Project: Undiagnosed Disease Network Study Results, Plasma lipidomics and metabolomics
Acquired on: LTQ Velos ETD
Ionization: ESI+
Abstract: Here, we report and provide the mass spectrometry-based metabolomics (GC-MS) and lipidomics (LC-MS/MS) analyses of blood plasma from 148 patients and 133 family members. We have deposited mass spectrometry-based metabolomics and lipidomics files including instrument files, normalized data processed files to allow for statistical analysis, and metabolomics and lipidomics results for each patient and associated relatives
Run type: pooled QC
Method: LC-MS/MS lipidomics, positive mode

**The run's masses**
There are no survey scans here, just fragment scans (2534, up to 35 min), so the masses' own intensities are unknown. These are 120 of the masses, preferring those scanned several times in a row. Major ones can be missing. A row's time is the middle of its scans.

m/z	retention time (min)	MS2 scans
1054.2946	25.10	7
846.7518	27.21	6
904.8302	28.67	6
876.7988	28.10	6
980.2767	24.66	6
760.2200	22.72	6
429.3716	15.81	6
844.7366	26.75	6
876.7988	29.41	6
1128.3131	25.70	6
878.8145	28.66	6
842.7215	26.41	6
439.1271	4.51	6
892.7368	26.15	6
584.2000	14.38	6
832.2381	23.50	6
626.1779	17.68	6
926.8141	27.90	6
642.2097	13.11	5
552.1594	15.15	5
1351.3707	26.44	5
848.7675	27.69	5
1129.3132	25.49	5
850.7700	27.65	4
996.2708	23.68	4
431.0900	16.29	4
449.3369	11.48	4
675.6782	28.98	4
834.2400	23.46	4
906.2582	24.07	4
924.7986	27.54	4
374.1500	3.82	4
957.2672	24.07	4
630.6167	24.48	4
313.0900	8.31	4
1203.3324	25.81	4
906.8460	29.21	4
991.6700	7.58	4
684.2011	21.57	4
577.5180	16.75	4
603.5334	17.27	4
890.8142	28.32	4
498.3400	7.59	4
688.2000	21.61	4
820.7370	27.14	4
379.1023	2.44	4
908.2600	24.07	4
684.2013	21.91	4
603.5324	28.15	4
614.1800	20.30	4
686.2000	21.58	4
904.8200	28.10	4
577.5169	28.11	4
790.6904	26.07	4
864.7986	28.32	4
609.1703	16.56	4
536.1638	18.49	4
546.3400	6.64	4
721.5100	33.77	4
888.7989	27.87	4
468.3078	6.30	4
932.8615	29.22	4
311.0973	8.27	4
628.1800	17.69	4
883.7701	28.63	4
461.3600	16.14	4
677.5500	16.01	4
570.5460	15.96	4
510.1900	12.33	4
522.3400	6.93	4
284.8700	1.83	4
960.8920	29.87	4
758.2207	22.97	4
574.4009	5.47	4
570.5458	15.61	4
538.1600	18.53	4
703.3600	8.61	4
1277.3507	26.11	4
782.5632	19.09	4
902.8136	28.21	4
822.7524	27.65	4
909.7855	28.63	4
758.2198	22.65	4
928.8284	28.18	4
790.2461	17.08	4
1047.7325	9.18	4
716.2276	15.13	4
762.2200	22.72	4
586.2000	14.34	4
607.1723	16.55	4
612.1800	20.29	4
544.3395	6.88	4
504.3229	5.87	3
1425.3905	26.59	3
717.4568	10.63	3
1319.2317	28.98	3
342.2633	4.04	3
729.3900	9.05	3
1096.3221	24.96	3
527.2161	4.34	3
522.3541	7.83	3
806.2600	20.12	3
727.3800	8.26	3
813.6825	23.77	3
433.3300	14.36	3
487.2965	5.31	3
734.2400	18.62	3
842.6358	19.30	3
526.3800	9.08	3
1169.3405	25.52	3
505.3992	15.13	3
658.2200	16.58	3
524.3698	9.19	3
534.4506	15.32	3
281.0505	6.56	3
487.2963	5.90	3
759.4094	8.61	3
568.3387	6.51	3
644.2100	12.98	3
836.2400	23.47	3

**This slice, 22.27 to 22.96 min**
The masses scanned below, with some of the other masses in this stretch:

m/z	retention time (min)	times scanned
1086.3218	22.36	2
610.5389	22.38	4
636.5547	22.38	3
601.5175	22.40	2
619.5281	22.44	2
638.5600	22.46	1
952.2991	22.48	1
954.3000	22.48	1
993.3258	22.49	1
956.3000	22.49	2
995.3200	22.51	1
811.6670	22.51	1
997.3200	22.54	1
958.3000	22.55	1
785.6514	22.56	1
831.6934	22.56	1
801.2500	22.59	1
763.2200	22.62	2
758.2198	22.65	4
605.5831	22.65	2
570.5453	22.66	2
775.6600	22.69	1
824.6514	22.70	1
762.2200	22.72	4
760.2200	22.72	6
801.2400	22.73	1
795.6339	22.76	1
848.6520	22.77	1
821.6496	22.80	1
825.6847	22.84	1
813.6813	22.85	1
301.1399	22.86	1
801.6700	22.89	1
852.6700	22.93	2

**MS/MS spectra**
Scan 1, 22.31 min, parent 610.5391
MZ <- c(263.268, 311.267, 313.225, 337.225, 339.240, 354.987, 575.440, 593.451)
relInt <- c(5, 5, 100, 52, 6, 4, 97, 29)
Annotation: The ion is C37H72NO5+. A better scan would help confirm this. Much of the strong signal is not assigned to this ion.

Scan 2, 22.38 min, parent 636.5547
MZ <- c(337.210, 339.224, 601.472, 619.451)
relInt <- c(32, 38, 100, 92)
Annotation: The ion is C39H74NO5+. A better scan would help confirm this. Much of the strong signal is not assigned to this ion.

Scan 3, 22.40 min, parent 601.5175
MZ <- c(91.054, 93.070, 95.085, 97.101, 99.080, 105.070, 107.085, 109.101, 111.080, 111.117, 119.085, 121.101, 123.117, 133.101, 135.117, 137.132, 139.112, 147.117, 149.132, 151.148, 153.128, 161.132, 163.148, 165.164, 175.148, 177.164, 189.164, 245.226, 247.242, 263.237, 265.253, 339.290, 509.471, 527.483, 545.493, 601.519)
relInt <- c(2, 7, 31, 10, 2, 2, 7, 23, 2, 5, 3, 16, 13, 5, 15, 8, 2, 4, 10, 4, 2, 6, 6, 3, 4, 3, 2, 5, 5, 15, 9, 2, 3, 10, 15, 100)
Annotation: Best ion formula, uncertain: C39H69O4+. Estimated probability 0.85.
Fragment ions: 601.519 C39H69O4+ (precursor); 545.493 C36H65O3+ (C3H4O lost); 527.483 C36H63O2+ (C3H6O2 lost); 509.471 C36H61O+ (C3H8O3 lost); 339.290 C21H39O3+; 265.253 C18H33O+; 263.237 C18H31O+; 247.242 C18H31+; 245.226 C18H29+; 189.164 C14H21+; 177.164 C13H21+; 175.148 C13H19+; 165.164 C12H21+; 163.148 C12H19+; 161.132 C12H17+; 153.128 C10H17O+; 151.148 C11H19+; 149.132 C11H17+; 147.117 C11H15+; 139.112 C9H15O+; 137.132 C10H17+; 135.117 C10H15+; 133.101 C10H13+; 123.117 C9H15+; 121.101 C9H13+; 119.085 C9H11+; 111.117 C8H15+; 111.080 C7H11O+; 109.101 C8H13+; 107.085 C8H11+; 105.070 C8H9+; 99.080 C6H11O+; 97.101 C7H13+; 95.085 C7H11+; 93.070 C7H9+; 91.054 C7H7+

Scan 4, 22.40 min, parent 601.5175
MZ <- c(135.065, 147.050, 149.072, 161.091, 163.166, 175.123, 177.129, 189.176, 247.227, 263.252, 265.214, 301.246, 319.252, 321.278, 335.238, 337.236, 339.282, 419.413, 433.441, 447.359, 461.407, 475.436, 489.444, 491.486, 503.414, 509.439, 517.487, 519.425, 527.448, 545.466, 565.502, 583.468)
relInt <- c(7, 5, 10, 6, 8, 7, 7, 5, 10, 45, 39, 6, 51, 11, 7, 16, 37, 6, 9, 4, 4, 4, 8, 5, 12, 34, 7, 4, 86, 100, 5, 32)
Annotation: Best ion formula, uncertain: C39H69O4+. A better scan would help confirm this. Much of the strong signal is not assigned to this ion.

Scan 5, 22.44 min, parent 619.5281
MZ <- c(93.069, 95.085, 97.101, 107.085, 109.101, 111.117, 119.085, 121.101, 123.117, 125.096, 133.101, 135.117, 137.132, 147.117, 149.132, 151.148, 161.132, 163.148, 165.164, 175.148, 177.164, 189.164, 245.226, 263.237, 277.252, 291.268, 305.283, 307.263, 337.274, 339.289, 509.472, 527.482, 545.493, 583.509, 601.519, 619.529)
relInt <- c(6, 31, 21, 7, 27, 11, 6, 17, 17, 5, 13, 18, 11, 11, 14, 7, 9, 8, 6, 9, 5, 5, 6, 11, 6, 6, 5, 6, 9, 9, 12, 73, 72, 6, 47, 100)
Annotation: Likely formula C39H70O5 ([M+H]+, ion C39H71O5+). Estimated probability 0.85.
Fragment ions: 619.529 C39H71O5+ (precursor); 601.519 C39H69O4+ (H2O lost); 583.509 C39H67O3+ (2 H2O lost); 545.493 C36H65O3+ (C3H6O2 lost); 527.482 C36H63O2+ (C3H8O3 lost); 509.472 C36H61O+; 339.289 C21H39O3+; 337.274 C21H37O3+; 307.263 C20H35O2+; 305.283 C21H37O+; 291.268 C20H35O+; 277.252 C19H33O+; 263.237 C18H31O+; 245.226 C18H29+; 189.164 C14H21+; 177.164 C13H21+; 175.148 C13H19+; 165.164 C12H21+; 163.148 C12H19+; 161.132 C12H17+; 151.148 C11H19+; 149.132 C11H17+; 147.117 C11H15+; 137.132 C10H17+; 135.117 C10H15+; 133.101 C10H13+; 125.096 C8H13O+; 123.117 C9H15+; 121.101 C9H13+; 119.085 C9H11+; 111.117 C8H15+; 109.101 C8H13+; 107.085 C8H11+; 97.101 C7H13+; 95.085 C7H11+; 93.069 C7H9+

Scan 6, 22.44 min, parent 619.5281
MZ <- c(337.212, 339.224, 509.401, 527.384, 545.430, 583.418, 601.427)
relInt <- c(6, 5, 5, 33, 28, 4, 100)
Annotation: The ion is C39H71O5+. A better scan would help confirm this. Much of the strong signal is not assigned to this ion.

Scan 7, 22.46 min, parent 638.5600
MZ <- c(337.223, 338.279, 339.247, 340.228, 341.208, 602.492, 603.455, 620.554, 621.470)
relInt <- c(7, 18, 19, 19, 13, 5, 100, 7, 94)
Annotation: Likely inorganic or metal-containing ion. A better scan would help confirm this. Estimated probability 0.78.

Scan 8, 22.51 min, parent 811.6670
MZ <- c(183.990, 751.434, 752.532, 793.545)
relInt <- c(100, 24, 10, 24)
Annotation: The ion is C47H92N2O6P+. A better scan would help confirm this.

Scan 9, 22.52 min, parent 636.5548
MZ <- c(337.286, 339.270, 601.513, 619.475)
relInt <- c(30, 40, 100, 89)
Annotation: Appears at about the same time as scan 5, and together they fit one molecule, C39H70O5, as [M+H]+ there and [M+NH4]+ here. So this ion is probably C39H74NO5+.

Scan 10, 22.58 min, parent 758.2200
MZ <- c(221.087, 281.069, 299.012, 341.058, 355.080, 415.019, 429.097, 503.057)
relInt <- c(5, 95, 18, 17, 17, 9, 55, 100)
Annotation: Likely siloxane background ion. A better scan would help confirm this. Estimated probability 0.93.

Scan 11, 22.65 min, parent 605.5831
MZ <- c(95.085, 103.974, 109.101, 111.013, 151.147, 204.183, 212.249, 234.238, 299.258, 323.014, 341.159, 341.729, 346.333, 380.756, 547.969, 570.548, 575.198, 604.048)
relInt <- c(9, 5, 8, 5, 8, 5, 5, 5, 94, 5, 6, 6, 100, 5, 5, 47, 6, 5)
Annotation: Likely inorganic or metal-containing ion. A better scan would help confirm this. Estimated probability 0.78.

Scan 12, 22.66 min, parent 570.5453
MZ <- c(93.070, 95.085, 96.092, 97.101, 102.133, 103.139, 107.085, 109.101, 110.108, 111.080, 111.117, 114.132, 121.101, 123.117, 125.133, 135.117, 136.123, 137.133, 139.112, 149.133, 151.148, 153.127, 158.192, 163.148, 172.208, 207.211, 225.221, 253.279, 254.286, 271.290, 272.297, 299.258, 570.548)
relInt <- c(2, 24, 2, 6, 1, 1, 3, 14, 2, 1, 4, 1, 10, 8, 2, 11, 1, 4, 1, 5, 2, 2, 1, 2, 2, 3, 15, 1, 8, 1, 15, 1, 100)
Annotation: Small ions: 163.148 C12H19+, 153.127 C10H17O+, 151.148 C11H19+, 149.133 C11H17+, 139.112 C9H15O+, 137.133 C10H17+, 135.117 C10H15+, 125.133 C9H17+, 123.117 C9H15+, 121.101 C9H13+, 111.117 C8H15+, 111.080 C7H11O+, 109.101 C8H13+, 107.085 C8H11+, 97.101 C7H13+, 95.085 C7H11+, 93.070 C7H9+.

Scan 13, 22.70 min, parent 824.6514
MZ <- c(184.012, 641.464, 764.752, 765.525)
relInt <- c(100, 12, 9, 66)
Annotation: Best ion formula, uncertain: C48H91NO7P+. A better scan would help confirm this. Estimated probability 0.79.

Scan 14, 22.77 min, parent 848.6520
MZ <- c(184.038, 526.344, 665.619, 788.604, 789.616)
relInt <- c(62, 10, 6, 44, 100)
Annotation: Best ion formula, uncertain: C50H91NO7P+. A better scan would help confirm this.

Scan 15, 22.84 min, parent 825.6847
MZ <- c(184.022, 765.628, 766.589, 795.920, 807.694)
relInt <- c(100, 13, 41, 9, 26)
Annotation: Best ion formula, uncertain: C48H94N2O6P+. A better scan would help confirm this. Much of the strong signal is not assigned to this ion.

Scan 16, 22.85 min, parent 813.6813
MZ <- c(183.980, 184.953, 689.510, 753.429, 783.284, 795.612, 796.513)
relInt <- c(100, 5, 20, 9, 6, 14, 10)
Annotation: Best ion formula, uncertain: C47H94N2O6P+. A better scan would help confirm this. Estimated probability 0.70.

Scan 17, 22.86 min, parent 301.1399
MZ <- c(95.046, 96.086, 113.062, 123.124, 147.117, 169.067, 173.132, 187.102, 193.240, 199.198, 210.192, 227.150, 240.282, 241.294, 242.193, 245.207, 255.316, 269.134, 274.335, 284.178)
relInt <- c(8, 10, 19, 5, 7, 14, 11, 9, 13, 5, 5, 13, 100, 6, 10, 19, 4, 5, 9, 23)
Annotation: The ion is C16H22NaO4+. Another ion of the same compound would help confirm this.

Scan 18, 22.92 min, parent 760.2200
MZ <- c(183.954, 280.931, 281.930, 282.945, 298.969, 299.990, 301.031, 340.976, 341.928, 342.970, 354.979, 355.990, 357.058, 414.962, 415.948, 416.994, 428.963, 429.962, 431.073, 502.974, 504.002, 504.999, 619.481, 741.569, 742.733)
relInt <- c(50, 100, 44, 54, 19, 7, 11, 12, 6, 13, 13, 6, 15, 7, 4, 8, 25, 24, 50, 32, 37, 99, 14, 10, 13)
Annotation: Likely siloxane background ion. A better scan would help confirm this. Estimated probability 0.93.

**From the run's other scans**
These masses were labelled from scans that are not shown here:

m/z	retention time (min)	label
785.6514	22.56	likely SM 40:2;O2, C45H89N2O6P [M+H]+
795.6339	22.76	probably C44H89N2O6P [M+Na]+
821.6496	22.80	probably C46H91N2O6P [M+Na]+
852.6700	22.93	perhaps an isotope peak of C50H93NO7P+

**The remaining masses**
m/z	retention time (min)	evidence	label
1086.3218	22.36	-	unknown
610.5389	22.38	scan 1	probably C37H72NO5+ (the spectrum may be mixed)
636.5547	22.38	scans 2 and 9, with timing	probably [M+NH4]+ of the molecule that gives 619.5281 (C39H70O5)
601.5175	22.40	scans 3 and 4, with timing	probably [M+H-H2O]+ of the molecule that gives 619.5281 (C39H70O5)
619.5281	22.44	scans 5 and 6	probably C39H70O5 [M+H]+
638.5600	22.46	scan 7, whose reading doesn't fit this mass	unknown
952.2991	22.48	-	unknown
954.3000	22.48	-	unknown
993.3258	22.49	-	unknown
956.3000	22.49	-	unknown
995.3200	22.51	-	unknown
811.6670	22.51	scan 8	probably C47H92N2O6P+
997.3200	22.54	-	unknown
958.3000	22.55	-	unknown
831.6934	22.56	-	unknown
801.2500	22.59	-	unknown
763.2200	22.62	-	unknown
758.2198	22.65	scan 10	probably a siloxane background ion
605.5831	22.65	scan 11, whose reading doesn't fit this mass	unknown
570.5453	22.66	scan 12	unknown
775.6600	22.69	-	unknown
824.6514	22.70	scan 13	tentatively C48H91NO7P+
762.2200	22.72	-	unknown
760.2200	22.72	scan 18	probably a siloxane background ion
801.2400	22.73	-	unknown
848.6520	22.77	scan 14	tentatively C50H91NO7P+
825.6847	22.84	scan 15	tentatively C48H94N2O6P+ (the spectrum may be mixed)
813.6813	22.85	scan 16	tentatively C47H94N2O6P+
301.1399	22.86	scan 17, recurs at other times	probably C16H22NaO4+ (perhaps background, or a peak's tail)
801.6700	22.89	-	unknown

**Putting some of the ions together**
- At 22.44 min, 3 masses probably come from one molecule, C39H70O5: 619.5281 [M+H]+, 636.5547 [M+NH4]+ and 601.5175 [M+H-H2O]+.